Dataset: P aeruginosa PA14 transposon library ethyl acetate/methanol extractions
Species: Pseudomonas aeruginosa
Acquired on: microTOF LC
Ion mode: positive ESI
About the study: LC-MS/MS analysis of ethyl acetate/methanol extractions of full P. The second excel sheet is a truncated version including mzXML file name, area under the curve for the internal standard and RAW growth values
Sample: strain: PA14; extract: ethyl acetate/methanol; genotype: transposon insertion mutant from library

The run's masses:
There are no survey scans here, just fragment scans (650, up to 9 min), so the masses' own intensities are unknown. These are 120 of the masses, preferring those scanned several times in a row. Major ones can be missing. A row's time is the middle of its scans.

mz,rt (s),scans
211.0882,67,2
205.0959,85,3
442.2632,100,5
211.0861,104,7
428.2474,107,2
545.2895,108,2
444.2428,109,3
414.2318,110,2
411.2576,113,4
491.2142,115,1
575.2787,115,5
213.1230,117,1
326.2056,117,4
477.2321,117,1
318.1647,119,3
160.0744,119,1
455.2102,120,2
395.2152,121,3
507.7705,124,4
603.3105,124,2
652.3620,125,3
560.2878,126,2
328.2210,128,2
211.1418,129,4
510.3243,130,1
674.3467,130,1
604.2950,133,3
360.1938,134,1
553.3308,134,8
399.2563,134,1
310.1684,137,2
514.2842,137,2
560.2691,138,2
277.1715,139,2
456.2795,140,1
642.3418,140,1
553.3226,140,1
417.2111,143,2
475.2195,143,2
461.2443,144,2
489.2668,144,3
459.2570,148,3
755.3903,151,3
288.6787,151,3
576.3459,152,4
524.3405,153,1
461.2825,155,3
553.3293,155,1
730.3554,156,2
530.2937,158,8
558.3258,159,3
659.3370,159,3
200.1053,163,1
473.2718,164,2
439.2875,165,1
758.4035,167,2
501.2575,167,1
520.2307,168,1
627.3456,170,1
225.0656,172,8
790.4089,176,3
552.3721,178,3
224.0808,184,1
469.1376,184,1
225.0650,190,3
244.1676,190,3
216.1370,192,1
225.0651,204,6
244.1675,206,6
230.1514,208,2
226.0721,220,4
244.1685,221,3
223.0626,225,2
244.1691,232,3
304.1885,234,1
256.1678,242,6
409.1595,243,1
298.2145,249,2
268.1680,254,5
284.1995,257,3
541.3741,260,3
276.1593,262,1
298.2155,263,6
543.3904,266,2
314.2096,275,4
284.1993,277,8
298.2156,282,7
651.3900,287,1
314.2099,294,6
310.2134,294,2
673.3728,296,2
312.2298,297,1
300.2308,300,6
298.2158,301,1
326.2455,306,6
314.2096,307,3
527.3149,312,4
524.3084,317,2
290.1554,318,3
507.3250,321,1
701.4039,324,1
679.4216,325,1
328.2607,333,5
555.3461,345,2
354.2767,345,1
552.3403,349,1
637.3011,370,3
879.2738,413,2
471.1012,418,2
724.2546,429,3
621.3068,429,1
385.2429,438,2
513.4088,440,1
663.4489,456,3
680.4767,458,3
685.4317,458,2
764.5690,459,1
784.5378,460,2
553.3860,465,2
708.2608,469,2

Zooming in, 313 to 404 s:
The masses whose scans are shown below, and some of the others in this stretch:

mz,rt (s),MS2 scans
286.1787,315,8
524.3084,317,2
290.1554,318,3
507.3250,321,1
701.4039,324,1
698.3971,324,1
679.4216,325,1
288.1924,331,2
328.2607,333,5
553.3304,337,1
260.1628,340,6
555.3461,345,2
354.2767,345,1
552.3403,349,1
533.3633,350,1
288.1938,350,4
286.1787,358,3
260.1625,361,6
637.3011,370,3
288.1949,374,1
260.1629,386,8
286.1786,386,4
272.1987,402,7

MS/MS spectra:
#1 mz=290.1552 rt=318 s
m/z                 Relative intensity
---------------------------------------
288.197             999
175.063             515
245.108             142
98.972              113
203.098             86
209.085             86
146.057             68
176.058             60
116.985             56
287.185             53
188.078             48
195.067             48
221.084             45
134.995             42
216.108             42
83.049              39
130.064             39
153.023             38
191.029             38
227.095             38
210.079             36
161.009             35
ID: Probably not a sample metabolite as such: calcium adduct ion, CaC13H29NOCl+.

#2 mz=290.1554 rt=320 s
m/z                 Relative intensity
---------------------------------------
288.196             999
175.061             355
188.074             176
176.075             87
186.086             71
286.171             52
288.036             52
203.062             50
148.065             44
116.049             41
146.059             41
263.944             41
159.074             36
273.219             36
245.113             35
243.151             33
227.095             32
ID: Probably not a sample metabolite as such: calcium adduct ion, CaC13H29NOCl+.

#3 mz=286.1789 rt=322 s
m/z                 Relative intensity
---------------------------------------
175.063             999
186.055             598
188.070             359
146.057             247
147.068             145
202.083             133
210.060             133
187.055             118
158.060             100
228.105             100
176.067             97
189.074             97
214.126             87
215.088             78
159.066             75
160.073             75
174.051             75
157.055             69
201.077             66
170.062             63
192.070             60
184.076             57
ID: Probably not a sample metabolite as such: calcium adduct ion, CaC15H29NNa+.

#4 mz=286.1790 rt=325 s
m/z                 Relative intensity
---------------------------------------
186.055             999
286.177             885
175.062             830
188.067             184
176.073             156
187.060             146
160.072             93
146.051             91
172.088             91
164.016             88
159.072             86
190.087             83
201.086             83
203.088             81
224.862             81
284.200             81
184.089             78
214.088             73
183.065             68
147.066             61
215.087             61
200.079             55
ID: Ion C18H24NO2+, likely [M+H]+ of C18H23NO2; structure open.
Assigned peaks:
- 176.073: C10H10NO2+ (C8H14 lost)
- 186.055: C11H8NO2+ (C7H16 lost)
- 190.087: C11H12NO2+ (C7H12 lost)
- 214.088: C13H12NO2+ (C5H12 lost)
- 286.177: precursor

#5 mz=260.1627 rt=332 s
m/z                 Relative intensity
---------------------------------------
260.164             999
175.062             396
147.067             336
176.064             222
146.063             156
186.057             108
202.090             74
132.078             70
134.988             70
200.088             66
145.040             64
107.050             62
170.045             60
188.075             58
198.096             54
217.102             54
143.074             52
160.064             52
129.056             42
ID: Likely 2-heptyl-3-hydroxy-4(1H)-Quinolone, CCCCCCCc1nc2ccccc2c(O)c1O (C16H21NO2, [M+H]+).

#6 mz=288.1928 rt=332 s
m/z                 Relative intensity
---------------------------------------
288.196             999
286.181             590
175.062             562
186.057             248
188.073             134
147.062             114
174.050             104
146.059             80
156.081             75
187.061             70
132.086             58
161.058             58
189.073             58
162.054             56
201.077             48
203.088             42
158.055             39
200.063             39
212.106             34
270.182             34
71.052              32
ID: Tentative composition C18H26NO2+.

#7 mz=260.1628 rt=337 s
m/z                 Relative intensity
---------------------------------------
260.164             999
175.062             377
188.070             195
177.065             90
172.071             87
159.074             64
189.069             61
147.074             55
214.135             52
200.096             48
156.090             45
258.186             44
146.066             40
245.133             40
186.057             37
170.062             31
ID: [M+H]+ of C16H21NO2; a weak lead is 2-heptyl-3-hydroxy-4(1H)-Quinolone, CCCCCCCc1nc2ccccc2c(O)c1O or something close to it.
Assigned peaks:
- 188.070: C11H10NO2+ (C5H12 lost)
- 260.164: precursor
Ranked candidates for C16H21NO2 [M+H]+:
- 2-heptyl-3-hydroxy-4(1H)-Quinolone, CCCCCCCc1nc2ccccc2c(O)c1O, p=38%
- not listed, p=62%

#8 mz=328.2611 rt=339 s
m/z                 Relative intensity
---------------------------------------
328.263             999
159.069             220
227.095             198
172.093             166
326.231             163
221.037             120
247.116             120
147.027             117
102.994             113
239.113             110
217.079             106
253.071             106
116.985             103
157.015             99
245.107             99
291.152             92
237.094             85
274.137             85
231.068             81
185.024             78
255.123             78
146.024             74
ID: Tentative composition C22H34NO+. This scan alone may not settle the call. Much of the strong signal is not assigned to this ion.

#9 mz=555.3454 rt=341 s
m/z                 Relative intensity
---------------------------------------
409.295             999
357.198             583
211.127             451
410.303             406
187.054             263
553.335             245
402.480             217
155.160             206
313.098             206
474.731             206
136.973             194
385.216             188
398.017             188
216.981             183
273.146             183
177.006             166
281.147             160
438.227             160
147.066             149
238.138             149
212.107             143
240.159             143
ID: Tentative composition C28H50NaO9+. The selected precursor is its M+2 isotope peak.

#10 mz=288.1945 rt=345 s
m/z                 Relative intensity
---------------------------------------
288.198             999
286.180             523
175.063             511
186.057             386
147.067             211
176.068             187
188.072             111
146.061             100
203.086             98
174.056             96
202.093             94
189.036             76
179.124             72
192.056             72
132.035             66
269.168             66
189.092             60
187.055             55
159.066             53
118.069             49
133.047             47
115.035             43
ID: Composition C18H26NO2+; not identified further.

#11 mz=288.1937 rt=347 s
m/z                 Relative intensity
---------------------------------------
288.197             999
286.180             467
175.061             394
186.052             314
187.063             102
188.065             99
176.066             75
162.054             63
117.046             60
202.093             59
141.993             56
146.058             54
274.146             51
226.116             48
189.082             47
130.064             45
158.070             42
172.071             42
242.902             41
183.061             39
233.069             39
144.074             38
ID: Composition C18H26NO2+; not identified further.

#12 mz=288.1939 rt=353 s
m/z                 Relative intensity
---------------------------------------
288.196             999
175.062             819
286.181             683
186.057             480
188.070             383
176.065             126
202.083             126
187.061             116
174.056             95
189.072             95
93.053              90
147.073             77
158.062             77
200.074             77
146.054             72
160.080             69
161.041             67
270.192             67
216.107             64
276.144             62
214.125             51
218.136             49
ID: Tentative composition C18H26NO2+.

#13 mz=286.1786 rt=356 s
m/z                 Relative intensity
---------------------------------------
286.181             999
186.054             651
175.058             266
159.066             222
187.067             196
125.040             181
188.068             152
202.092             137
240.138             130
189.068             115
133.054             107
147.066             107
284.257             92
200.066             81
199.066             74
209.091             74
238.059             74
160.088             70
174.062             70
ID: Tentative composition C18H24NO2+. This scan alone may not settle the call.

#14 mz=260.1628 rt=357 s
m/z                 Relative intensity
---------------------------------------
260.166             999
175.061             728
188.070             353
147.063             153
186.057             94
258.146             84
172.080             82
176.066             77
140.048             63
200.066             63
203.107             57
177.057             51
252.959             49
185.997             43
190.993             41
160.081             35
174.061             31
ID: Tentative composition C16H22NO2+. This scan alone may not settle the call.
Assigned peaks:
- 140.048: C10H6N+
- 188.070: C11H10NO2+ (C5H12 lost)
- 203.107: C13H15O2+ (C3H7N lost)
- 260.166: precursor

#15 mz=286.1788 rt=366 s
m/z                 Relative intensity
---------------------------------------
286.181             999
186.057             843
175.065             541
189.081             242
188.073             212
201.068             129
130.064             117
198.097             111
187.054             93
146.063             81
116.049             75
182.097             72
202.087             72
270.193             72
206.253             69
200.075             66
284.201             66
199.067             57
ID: Tentative composition C18H24NO2+. This scan alone may not settle the call.

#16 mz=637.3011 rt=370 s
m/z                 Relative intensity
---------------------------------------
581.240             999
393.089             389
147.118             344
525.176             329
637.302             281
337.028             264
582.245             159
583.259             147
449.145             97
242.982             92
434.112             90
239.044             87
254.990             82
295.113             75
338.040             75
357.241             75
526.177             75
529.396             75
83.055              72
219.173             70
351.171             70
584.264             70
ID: Tentative composition C23H46N6NaO13+.
Assigned peaks:
- 147.118: C11H15+
- 434.112: C12H21N5NaO11+
- 525.176: C15H30N6NaO13+ (C8H16 lost)
- 581.240: C19H38N6NaO13+ (C4H8 lost)
- 637.302: precursor
Ranked candidates for C23H46N6O13 [M+Na]+:
- Neomycin, NCC1OC(OC2C(CO)OC(OC3C(O)C(N)CC(N)C3OC3OC(CN)C(O)C(O)C3N)C2O)C(N)C(O)C1O, p=21%
- not listed, p=79%

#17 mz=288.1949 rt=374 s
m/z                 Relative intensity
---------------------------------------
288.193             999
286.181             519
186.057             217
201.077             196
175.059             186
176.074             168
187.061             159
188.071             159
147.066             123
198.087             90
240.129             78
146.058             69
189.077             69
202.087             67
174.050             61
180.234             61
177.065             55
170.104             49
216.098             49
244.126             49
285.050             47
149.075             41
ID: Composition C18H26NO2+; not identified further.

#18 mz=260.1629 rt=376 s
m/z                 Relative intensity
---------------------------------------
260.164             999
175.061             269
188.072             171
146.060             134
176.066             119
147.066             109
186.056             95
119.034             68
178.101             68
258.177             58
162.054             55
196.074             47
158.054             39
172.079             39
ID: Ion C16H22NO2+, likely [M+H]+ of C16H21NO2; structure open.

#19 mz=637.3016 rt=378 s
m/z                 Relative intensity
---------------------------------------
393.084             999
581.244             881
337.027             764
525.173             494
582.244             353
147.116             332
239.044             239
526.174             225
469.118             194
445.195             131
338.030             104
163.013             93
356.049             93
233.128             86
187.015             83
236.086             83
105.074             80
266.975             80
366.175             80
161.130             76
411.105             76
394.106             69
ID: Tentative composition C33H51O8P2+.
Assigned peaks:
- 147.116: C11H15+
- 187.015: C7H8O4P+
- 233.128: C11H22O3P+
- 393.084: C15H23O8P2+
- 469.118: C21H27O8P2+ (C12H24 lost)
- 581.244: C29H43O8P2+ (C4H8 lost)
Ranked candidates for C33H50O8P2 [M+H]+:
- CC(C)(C)c1ccc(OP2(=O)OCC3(CO2)COP(=O)(Oc2ccc(C(C)(C)C)cc2C(C)(C)C)OC3)c(C(C)(C)C)c1, p=47%
- not listed, p=53%

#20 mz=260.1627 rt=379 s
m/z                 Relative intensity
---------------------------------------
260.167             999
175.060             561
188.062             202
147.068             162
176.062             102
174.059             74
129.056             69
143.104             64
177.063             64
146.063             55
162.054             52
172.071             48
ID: Tentative composition C16H22NO2+.

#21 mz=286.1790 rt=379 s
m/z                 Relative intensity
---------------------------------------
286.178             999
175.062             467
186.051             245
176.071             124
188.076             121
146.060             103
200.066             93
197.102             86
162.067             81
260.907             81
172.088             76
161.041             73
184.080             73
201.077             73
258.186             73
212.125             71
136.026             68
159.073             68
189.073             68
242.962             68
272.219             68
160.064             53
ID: Composition C18H24NO2+; not identified further. This scan alone may not settle the call.

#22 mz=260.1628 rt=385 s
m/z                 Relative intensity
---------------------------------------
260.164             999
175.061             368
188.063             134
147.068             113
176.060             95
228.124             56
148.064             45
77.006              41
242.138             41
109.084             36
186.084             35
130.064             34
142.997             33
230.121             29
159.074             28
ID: Tentatively 2-heptyl-3-hydroxy-4(1H)-Quinolone, CCCCCCCc1nc2ccccc2c(O)c1O (C16H21NO2, [M+H]+). Class: Quinolines and derivatives.
Assigned peaks:
- 130.064: C9H8N+ (C7H14O2 lost)
- 260.164: precursor
Ranked candidates for C16H21NO2 [M+H]+:
- 2-heptyl-3-hydroxy-4(1H)-Quinolone, CCCCCCCc1nc2ccccc2c(O)c1O, p=52%
- not listed, p=48%

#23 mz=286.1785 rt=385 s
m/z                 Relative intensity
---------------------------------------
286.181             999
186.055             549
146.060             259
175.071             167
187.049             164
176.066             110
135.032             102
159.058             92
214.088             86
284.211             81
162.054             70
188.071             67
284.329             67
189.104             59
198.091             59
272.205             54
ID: Tentative composition C18H24NO2+. This scan alone may not settle the call.
Assigned peaks:
- 146.060: C9H8NO+ (C9H16O lost)
- 162.054: C9H8NO2+ (C9H16 lost)
- 186.055: C11H8NO2+ (C7H16 lost)
- 188.071: C11H10NO2+ (C7H14 lost)
- 198.091: C13H12NO+ (C5H12O lost)
- 214.088: C13H12NO2+ (C5H12 lost)
- 286.181: precursor
Ranked candidates for C18H23NO2 [M+H]+:
- 1-hydroxy-2-(non-1-en-1-yl)quinolin-4-one, CCCCCCCC=Cc1cc(=O)c2ccccc2n1O, p=23%
- CCCCCCCC=Cc1[nH]c2ccccc2c(=O)c1O (in silico), p=5%
- not listed, p=72%

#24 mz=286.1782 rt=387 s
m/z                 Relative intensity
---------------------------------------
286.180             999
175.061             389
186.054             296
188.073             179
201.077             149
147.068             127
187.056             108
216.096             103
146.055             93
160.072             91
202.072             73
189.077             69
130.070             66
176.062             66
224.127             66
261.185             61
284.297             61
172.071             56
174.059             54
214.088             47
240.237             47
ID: Tentative composition C18H24NO2+. This scan alone may not settle the call.

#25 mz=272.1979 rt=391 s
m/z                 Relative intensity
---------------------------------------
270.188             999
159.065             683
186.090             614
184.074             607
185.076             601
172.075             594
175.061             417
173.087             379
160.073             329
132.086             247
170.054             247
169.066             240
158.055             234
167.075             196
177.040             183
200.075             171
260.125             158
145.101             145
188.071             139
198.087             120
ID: Probably not a sample metabolite as such: magnesium adduct ion, MgC13H27N3Na+. This scan alone may not settle the call.

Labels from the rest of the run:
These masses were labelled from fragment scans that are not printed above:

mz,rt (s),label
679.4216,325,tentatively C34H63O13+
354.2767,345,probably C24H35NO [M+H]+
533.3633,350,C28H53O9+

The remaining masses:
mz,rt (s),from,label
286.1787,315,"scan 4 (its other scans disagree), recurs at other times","probably C18H23NO2 [M+H]+ (perhaps background, or a peak's tail)"
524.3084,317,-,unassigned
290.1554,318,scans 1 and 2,probably a calcium adduct ion
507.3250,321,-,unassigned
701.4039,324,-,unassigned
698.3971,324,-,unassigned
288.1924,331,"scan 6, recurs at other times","tentatively C18H26NO2+ (perhaps background, or a peak's tail)"
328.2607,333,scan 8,tentatively C22H34NO+ (the spectrum may be mixed)
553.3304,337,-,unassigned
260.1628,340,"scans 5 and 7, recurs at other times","likely 2-heptyl-3-hydroxy-4(1H)-Quinolone, C16H21NO2 [M+H]+ (perhaps background, or a peak's tail)"
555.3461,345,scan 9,perhaps an isotope peak of C28H50NaO9+
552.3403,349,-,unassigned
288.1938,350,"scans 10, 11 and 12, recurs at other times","probably C18H26NO2+ (perhaps background, or a peak's tail)"
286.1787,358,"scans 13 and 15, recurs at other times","tentatively C18H24NO2+ (perhaps background, or a peak's tail)"
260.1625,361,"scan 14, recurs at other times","tentatively C16H22NO2+ (perhaps background, or a peak's tail)"
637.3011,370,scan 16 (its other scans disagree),tentatively C23H46N6NaO13+
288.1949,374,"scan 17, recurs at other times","probably C18H26NO2+ (perhaps background, or a peak's tail)"
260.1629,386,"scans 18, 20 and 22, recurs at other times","tentatively 2-heptyl-3-hydroxy-4(1H)-Quinolone, C16H21NO2 [M+H]+ (perhaps background, or a peak's tail)"
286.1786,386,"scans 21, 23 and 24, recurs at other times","probably C18H24NO2+ (perhaps background, or a peak's tail)"
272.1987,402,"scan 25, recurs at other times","probably a magnesium adduct ion (perhaps background, or a peak's tail)"